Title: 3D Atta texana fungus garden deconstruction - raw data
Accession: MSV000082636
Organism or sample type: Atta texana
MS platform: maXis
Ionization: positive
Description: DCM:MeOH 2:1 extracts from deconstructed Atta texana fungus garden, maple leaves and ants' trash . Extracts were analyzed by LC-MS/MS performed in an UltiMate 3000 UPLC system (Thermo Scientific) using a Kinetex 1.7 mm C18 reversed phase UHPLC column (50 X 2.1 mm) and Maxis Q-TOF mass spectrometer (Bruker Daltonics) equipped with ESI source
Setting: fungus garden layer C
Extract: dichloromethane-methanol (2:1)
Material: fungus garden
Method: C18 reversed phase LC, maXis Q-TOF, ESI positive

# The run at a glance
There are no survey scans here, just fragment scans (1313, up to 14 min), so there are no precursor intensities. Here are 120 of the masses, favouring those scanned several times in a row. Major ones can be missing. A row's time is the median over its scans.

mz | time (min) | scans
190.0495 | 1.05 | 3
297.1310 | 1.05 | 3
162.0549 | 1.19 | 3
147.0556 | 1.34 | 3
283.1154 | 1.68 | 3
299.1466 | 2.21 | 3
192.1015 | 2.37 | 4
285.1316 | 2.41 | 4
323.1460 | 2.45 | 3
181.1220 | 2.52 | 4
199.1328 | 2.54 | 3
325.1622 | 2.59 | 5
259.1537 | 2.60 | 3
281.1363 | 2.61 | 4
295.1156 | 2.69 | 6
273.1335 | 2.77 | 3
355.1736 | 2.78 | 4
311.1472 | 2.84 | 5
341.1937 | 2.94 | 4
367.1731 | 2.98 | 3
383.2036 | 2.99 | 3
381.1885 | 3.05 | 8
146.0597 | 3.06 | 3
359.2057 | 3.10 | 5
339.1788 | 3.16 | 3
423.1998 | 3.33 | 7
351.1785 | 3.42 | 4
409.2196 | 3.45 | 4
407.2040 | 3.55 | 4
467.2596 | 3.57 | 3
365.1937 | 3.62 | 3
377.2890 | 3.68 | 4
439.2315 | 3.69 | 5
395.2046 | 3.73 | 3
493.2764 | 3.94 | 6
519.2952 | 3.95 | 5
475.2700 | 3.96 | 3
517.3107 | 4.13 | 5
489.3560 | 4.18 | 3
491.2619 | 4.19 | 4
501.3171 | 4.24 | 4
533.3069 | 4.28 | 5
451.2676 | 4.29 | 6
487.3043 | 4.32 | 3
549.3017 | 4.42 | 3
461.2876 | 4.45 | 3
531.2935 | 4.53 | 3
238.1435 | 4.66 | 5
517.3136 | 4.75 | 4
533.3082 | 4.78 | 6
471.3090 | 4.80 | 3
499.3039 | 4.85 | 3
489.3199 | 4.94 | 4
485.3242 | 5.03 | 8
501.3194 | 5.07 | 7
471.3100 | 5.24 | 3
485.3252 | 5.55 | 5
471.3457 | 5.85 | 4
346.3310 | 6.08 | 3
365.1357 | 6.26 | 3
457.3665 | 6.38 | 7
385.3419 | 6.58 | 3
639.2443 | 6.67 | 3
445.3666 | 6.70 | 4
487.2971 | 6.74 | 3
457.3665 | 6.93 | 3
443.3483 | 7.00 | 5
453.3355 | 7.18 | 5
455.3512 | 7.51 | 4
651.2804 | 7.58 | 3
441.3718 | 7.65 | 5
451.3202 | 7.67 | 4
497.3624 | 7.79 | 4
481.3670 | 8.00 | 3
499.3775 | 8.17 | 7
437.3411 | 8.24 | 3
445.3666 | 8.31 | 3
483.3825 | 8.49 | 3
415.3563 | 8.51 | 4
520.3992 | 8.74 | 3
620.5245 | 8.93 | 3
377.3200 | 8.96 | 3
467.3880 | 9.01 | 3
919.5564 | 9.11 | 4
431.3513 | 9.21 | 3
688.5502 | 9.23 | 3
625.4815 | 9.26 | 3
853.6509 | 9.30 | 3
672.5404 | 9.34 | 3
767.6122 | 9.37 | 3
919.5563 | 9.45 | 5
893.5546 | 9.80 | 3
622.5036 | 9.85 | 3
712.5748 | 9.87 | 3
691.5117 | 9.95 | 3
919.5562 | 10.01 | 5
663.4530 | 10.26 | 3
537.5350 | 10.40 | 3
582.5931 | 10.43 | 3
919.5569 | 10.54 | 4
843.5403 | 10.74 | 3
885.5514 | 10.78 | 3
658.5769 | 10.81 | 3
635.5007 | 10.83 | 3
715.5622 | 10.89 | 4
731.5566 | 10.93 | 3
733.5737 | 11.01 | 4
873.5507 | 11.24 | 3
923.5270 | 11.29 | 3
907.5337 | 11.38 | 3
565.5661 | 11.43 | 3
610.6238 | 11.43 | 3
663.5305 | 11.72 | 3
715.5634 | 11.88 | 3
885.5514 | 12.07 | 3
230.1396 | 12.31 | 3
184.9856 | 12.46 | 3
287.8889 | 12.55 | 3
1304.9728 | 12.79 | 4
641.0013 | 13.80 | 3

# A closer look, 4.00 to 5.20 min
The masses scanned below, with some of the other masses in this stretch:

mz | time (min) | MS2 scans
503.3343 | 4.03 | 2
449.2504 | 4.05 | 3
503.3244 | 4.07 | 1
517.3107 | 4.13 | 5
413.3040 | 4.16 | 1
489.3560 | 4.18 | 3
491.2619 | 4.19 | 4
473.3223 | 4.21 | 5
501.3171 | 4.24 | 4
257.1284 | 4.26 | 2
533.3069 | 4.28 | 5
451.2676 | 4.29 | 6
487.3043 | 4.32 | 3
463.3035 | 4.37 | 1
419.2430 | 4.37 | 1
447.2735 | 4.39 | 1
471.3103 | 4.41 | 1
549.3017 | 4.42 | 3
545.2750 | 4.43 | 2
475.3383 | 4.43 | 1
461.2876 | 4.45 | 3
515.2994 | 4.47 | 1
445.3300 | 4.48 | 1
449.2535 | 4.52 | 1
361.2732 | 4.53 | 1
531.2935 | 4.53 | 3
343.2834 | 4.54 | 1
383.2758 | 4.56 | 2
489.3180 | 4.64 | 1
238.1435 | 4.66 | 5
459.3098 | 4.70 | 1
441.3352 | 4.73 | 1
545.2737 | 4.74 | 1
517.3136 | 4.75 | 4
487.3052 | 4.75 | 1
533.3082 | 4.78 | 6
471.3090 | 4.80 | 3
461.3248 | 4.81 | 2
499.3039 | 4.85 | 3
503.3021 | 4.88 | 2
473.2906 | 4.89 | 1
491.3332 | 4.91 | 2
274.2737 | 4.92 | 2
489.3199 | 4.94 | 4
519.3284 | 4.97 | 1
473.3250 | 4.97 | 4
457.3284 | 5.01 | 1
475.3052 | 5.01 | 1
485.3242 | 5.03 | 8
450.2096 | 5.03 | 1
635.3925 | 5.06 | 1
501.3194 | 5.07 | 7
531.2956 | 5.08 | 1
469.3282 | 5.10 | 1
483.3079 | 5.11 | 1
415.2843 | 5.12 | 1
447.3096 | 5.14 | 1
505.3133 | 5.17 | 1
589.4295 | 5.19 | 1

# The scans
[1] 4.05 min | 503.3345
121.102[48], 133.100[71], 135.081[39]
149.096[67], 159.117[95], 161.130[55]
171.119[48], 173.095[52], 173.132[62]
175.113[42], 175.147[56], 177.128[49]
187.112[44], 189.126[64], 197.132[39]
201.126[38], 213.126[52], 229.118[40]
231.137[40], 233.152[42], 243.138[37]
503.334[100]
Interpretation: Ion formula probably C30H47O6+.
Fragment ions:
135.081: C9H11O+
149.096: C10H13O+
159.117: C12H15+
177.128: C12H17O+
187.112: C13H15O+
189.126: C13H17O+
197.132: C15H17+
231.137: C15H19O2+
243.138: C16H19O2+
503.334: precursor

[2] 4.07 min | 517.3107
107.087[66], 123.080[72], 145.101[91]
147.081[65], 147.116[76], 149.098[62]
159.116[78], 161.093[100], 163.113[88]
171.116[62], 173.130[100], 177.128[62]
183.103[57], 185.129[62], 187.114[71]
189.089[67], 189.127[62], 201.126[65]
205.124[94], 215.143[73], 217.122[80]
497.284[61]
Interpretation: Ion formula probably C28H46NaO7+. A better scan would help confirm this.
Fragment ions:
123.080: C8H11O+
147.081: C10H11O+
159.116: C12H15+
161.093: C9H14NaO+
171.116: C13H15+
189.089: C10H14NaO2+
189.127: C13H17O+
201.126: C14H17O+
215.143: C15H19O+
217.122: C14H17O2+

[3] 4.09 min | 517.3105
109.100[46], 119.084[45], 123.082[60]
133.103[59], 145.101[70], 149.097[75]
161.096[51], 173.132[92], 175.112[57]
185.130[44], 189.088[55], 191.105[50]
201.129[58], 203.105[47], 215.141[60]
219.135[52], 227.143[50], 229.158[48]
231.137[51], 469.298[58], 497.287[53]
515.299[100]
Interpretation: Ion formula probably C28H46NaO7+. A better scan would help confirm this.
Fragment ions:
109.100: C8H13+
161.096: C11H13O+
175.112: C12H15O+
189.088: C10H14NaO2+
191.105: C10H16NaO2+
203.105: C11H16NaO2+
215.141: C13H20NaO+
219.135: C12H20NaO2+
227.143: C16H19O+
229.158: C16H21O+
231.137: C15H19O2+

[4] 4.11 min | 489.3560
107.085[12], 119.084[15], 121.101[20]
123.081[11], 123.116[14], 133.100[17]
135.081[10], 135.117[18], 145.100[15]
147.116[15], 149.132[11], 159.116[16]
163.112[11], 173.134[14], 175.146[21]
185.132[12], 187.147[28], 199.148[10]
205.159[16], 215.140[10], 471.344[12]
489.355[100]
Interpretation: Likely formula C30H48O5 ([M+H]+, ion C30H49O5+).
Fragment ions:
107.085: C8H11+
123.081: C8H11O+
123.116: C9H15+
135.081: C9H11O+
135.117: C10H15+
149.132: C11H17+
159.116: C12H15+
163.112: C11H15O+
185.132: C14H17+
187.147: C14H19+
199.148: C15H19+
205.159: C14H21O+
489.355: precursor
Chance of each structure for C30H48O5 [M+H]+:
euscaphic acid, CC1CCC2(C(=O)O)CCC3(C)C(=CCC4C5(C)CC(O)C(O)C(C)(C)C5CCC43C)C2C1(C)O (0.36)
not listed (0.64)

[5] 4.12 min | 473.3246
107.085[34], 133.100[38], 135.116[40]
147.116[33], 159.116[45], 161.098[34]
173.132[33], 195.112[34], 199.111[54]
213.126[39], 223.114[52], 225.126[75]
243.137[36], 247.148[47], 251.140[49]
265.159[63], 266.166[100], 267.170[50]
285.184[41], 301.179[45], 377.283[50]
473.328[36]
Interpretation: Ion formula probably C29H45O5+. A better scan would help confirm this.
Fragment ions:
107.085: C8H11+
135.116: C10H15+
159.116: C12H15+
199.111: C14H15O+
213.126: C15H17O+
225.126: C16H17O+
243.137: C16H19O2+
247.148: C19H19+
266.166: C19H22O+•
285.184: C19H25O2+
301.179: C19H25O3+
377.283: C27H37O+
473.328: precursor
Chance of each structure for C29H44O5 [M+H]+:
Hecogenin acetate, CC(=O)OC1CCC2(C)C(CCC3C2CC(=O)C2(C)C3CC3OC4(CCC(C)CO4)C(C)C32)C1 (0.10)
not listed (0.90)

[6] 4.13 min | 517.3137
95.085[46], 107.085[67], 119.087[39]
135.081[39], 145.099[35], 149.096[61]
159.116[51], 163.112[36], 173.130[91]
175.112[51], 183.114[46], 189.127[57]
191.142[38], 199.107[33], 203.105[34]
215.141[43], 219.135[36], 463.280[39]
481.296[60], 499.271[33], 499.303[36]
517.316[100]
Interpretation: Ion formula probably C28H46NaO7+. A better scan would help confirm this.
Fragment ions:
95.085: C7H11+
107.085: C8H11+
135.081: C9H11O+
149.096: C10H13O+
159.116: C12H15+
163.112: C11H15O+
175.112: C12H15O+
189.127: C13H17O+
191.142: C13H19O+
203.105: C11H16NaO2+
215.141: C13H20NaO+
219.135: C12H20NaO2+
499.303: C28H44NaO6+ (loss of H2O)
517.316: precursor

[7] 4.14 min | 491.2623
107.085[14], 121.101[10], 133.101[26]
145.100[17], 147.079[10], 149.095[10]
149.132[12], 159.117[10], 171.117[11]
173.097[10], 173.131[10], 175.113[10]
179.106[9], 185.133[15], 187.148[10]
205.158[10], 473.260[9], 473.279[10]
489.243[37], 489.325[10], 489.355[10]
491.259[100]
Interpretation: Ion formula probably C25H40NaO8+. A better scan would help confirm this.
Fragment ions:
107.085: C8H11+
149.132: C11H17+
159.117: C12H15+
171.117: C13H15+
173.097: C12H13O+
179.106: C11H15O2+
185.133: C14H17+
187.148: C14H19+
205.158: C14H21O+
491.259: precursor

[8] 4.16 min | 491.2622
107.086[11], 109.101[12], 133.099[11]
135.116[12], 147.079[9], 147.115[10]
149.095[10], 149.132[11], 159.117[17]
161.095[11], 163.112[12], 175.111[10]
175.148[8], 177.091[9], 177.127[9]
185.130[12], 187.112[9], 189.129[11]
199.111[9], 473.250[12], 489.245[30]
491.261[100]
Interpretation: Ion formula probably C25H40NaO8+. A better scan would help confirm this.
Fragment ions:
107.086: C8H11+
109.101: C8H13+
135.116: C10H15+
149.095: C10H13O+
149.132: C11H17+
159.117: C12H15+
163.112: C11H15O+
175.111: C12H15O+
175.148: C13H19+
177.091: C11H13O2+
177.127: C12H17O+
187.112: C13H15O+
199.111: C14H15O+
473.250: C25H38NaO7+ (loss of H2O)
491.261: precursor

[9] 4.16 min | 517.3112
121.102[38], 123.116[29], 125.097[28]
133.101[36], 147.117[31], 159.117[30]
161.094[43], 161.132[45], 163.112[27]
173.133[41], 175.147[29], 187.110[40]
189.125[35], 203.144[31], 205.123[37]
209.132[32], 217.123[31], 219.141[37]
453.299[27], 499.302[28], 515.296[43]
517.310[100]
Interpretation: Ion formula probably C28H46NaO7+. A better scan would help confirm this.
Fragment ions:
123.116: C9H15+
125.097: C8H13O+
159.117: C12H15+
161.094: C9H14NaO+
161.132: C12H17+
163.112: C11H15O+
175.147: C13H19+
189.125: C11H18NaO+
209.132: C16H17+
217.123: C14H17O2+
453.299: C27H42NaO4+ (loss of CH2O2 + H2O)
499.302: C28H44NaO6+ (loss of H2O)
517.310: precursor

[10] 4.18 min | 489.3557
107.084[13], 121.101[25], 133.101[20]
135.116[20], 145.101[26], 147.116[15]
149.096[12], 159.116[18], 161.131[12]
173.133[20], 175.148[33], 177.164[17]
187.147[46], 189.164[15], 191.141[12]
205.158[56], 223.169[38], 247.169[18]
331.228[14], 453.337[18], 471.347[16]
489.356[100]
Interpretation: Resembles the [M+H-H2O]+ spectrum of Arjungenin (CC1(C)CCC2(C(=O)O)CCC3(C)C(=CCC4C5(C)CC(O)C(O)C(C)(CO)C5CCC43C)C2C1O, m/z 487.3418); the precursor differs by +H2. Ion formula C30H49O5+. The formula is firmer than the structure.
Fragment ions:
107.084: C8H11+
135.116: C10H15+
159.116: C12H15+
161.131: C12H17+
175.148: C13H19+
177.164: C13H21+
187.147: C14H19+
189.164: C14H21+
205.158: C14H21O+
223.169: C14H23O2+
453.337: C30H45O3+ (loss of 2 H2O)
489.356: precursor

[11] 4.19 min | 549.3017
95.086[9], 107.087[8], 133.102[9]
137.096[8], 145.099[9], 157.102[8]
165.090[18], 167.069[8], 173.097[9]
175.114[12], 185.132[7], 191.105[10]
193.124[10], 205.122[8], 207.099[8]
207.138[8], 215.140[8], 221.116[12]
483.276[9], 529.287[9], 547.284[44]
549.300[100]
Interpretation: Low-mass fragments fit 157.102 C12H13+, 137.096 C9H13O+. No formula scored well. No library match.

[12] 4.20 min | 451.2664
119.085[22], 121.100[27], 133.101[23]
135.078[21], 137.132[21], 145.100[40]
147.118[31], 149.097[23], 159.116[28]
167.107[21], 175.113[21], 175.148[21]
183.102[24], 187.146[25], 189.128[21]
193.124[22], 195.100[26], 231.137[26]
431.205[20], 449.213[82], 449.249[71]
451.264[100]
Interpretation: Low-mass fragments fit 159.116 C12H15+, 149.097 C10H13O+, 137.132 C10H17+, 119.085 C9H11+. No formula scored well. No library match.

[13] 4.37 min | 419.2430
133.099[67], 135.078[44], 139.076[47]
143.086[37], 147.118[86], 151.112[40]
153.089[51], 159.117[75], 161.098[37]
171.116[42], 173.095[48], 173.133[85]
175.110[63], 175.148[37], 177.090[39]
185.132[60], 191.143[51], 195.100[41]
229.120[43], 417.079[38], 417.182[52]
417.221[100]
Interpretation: Ion formula probably C24H35O6+.

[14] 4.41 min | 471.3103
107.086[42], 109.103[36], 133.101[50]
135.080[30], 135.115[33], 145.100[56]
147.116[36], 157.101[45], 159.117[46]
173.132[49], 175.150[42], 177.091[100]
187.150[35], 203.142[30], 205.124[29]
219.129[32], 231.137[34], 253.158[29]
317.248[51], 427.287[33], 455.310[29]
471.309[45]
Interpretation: The ion is C29H43O5+.
Fragment ions:
135.080: C9H11O+
157.101: C12H13+
159.117: C12H15+
177.091: C11H13O2+
203.142: C14H19O+
231.137: C15H19O2+
253.158: C18H21O+
317.248: C21H33O2+
471.309: precursor

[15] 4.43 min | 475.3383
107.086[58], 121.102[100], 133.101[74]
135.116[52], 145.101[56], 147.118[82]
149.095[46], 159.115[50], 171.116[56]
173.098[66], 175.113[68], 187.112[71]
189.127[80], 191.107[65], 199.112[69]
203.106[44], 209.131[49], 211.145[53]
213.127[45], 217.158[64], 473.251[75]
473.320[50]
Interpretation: Ion formula probably C29H47O5+. A better scan would help confirm this.
Fragment ions:
107.086: C8H11+
135.116: C10H15+
149.095: C10H13O+
171.116: C13H15+
187.112: C13H15O+
189.127: C13H17O+
191.107: C12H15O2+
199.112: C14H15O+
203.106: C13H15O2+
213.127: C15H17O+
217.158: C15H21O+

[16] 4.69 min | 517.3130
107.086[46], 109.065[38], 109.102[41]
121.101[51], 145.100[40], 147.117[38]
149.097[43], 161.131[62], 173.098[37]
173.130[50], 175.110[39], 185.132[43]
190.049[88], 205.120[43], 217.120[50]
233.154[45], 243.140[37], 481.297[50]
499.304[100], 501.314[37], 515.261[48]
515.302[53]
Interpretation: Ion formula probably C30H45O7+. A better scan would help confirm this.

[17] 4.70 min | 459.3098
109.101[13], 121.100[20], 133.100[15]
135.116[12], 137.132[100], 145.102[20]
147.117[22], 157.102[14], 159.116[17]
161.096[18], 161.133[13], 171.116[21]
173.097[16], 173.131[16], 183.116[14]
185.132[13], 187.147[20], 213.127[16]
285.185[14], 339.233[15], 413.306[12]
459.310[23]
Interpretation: Level 4: C28H43O5+.
Fragment ions:
109.101: C8H13+
135.116: C10H15+
137.132: C10H17+
157.102: C12H13+
159.116: C12H15+
161.096: C11H13O+
161.133: C12H17+
173.097: C12H13O+
185.132: C14H17+
187.147: C14H19+
213.127: C15H17O+
285.185: C19H25O2+
339.233: C23H31O2+
413.306: C27H41O3+ (loss of CH2O2)
459.310: precursor

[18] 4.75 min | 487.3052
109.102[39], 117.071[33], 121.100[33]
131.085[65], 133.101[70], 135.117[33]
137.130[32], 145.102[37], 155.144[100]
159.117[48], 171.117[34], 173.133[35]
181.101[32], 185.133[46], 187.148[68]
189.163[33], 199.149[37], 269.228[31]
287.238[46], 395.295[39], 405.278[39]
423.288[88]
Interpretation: The ion is C29H43O6+.
Fragment ions:
109.102: C8H13+
117.071: C9H9+
131.085: C10H11+
135.117: C10H15+
155.144: C10H19O+
159.117: C12H15+
171.117: C13H15+
181.101: C14H13+
185.133: C14H17+
187.148: C14H19+
189.163: C14H21+
199.149: C15H19+
287.238: C20H31O+
395.295: C27H39O2+ (loss of C2H4O4)
405.278: C28H37O2+
423.288: C28H39O3+ (loss of CH2O2 + H2O)

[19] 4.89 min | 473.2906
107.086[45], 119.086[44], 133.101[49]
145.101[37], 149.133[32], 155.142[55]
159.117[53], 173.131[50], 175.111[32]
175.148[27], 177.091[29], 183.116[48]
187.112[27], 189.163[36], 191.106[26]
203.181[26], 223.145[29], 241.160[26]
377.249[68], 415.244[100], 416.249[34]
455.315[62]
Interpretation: Low-mass fragments fit 159.117 C12H15+, 149.133 C11H17+, 119.086 C9H11+, 107.086 C8H11+. No formula scored well. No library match.

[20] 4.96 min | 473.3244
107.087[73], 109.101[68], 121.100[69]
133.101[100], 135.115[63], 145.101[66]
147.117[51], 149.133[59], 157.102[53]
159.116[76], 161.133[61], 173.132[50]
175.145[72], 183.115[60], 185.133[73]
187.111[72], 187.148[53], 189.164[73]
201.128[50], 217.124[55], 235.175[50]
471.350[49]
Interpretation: The ion is C29H45O5+.
Fragment ions:
109.101: C8H13+
149.133: C11H17+
157.102: C12H13+
159.116: C12H15+
161.133: C12H17+
185.133: C14H17+
187.111: C13H15O+
187.148: C14H19+
189.164: C14H21+
201.128: C14H17O+

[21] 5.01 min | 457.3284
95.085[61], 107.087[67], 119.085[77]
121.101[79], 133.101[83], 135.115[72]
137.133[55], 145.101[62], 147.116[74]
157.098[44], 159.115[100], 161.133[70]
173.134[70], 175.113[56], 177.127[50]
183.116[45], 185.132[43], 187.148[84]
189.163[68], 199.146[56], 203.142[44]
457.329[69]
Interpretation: Ion formula probably C29H45O4+. Possibly formed in the source.

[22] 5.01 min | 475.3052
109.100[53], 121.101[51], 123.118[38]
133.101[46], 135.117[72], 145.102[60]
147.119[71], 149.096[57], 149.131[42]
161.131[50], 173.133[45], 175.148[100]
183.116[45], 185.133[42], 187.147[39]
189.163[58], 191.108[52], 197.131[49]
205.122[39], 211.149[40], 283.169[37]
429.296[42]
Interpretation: The ion is C28H43O6+.
Fragment ions:
109.100: C8H13+
123.118: C9H15+
135.117: C10H15+
149.096: C10H13O+
149.131: C11H17+
175.148: C13H19+
183.116: C14H15+
185.133: C14H17+
187.147: C14H19+
189.163: C14H21+
197.131: C15H17+
205.122: C13H17O2+
283.169: C19H23O2+
Chance of each structure for C28H42O6 [M+H]+:
Ambruticin, CCC1OC(C(C)=CC(C)C=CC2C(C)C2C=CC2OC(CC(=O)O)CC(O)C2O)CC=C1C (0.32)
not listed (0.68)

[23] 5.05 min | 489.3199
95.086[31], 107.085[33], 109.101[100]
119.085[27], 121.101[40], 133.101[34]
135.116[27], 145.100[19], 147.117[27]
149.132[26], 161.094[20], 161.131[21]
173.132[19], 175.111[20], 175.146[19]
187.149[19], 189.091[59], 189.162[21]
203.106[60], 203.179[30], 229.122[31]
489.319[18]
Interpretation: The ion is C29H45O6+.
Fragment ions:
95.086: C7H11+
107.085: C8H11+
109.101: C8H13+
119.085: C9H11+
135.116: C10H15+
149.132: C11H17+
161.131: C12H17+
175.111: C12H15O+
187.149: C14H19+
189.091: C12H13O2+
203.106: C13H15O2+
203.179: C15H23+
229.122: C15H17O2+
489.319: precursor

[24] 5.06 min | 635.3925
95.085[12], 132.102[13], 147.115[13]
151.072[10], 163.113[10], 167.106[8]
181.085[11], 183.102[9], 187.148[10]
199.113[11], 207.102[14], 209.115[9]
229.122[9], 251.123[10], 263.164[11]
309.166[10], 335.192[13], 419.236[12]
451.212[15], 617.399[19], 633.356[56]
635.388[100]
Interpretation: Low-mass fragments fit 132.102 C6H14NO2+. No formula scored well. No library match.

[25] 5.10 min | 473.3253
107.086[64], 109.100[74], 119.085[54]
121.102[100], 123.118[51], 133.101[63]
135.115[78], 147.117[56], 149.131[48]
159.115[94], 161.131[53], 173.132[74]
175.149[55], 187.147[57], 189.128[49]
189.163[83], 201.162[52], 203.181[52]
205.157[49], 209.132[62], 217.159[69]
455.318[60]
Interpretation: The ion is C29H45O5+.
Fragment ions:
107.086: C8H11+
119.085: C9H11+
175.149: C13H19+
189.128: C13H17O+
189.163: C14H21+
209.132: C16H17+
217.159: C15H21O+

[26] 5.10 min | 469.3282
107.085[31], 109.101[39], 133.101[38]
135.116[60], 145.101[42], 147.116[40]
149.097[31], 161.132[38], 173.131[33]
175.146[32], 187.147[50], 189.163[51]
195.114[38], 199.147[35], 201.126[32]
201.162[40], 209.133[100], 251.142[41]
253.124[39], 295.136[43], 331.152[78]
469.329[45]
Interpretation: Low-mass fragments fit 161.132 C12H17+, 149.097 C10H13O+, 135.116 C10H15+, 109.101 C8H13+, 107.085 C8H11+. No formula scored well. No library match.

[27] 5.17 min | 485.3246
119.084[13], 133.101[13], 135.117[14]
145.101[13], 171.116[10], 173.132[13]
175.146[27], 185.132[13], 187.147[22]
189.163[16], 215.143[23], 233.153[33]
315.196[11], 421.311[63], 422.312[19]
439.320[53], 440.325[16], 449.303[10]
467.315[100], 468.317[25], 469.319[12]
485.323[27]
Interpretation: The ion is C30H45O5+. Class: Prenol lipids.
Fragment ions:
135.117: C10H15+
171.116: C13H15+
185.132: C14H17+
187.147: C14H19+
189.163: C14H21+
215.143: C15H19O+
233.153: C15H21O2+
315.196: C20H27O3+
421.311: C29H41O2+ (loss of CH2O2 + H2O)
439.320: C29H43O3+ (loss of CH2O2)
449.303: C30H41O3+ (loss of 2 H2O)
467.315: C30H43O4+ (loss of H2O)
485.323: precursor

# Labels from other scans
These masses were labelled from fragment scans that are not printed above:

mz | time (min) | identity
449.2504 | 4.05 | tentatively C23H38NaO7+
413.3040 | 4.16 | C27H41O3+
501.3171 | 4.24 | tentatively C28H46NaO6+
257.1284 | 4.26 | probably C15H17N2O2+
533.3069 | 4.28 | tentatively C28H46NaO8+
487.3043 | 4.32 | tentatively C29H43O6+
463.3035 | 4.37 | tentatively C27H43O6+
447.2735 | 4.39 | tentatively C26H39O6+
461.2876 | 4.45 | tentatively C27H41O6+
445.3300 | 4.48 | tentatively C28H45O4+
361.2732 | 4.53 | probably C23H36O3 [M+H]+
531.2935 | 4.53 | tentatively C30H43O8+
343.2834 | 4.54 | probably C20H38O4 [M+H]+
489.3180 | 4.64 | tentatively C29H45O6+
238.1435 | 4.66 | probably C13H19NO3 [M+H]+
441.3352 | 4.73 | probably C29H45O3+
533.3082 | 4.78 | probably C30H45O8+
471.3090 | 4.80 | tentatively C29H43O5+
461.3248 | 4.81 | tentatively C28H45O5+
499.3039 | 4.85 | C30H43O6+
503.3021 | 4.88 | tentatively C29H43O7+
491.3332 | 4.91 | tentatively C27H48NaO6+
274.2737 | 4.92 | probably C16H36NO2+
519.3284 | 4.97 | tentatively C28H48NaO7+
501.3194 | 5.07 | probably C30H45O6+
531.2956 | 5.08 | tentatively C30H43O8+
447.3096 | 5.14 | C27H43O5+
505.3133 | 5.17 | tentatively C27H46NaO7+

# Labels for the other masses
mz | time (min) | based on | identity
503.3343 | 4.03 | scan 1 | tentatively C30H47O6+
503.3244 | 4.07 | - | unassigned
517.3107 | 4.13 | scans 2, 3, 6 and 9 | tentatively C28H46NaO7+
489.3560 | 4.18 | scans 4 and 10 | probably C30H48O5 [M+H]+
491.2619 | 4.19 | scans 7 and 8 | tentatively C25H40NaO8+
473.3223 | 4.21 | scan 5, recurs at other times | tentatively C29H45O5+ (perhaps background, or a peak's tail)
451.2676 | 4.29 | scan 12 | unassigned
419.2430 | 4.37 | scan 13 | tentatively C24H35O6+
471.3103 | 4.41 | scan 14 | C29H43O5+
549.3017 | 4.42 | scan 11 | unassigned
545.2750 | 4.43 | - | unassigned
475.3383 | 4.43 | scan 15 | tentatively C29H47O5+
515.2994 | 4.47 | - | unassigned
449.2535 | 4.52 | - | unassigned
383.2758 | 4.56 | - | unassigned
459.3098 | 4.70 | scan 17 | C28H43O5+
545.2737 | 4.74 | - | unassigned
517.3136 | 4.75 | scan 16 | tentatively C30H45O7+
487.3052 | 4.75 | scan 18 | C29H43O6+
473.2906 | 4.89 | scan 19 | unassigned
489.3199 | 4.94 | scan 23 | C29H45O6+
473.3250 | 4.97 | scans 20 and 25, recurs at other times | C29H45O5+ (perhaps background, or a peak's tail)
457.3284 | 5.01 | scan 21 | tentatively C29H45O4+
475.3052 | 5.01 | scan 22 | C28H43O6+
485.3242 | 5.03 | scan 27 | C30H45O5+
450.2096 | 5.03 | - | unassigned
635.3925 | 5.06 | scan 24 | unassigned
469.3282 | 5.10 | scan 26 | unassigned
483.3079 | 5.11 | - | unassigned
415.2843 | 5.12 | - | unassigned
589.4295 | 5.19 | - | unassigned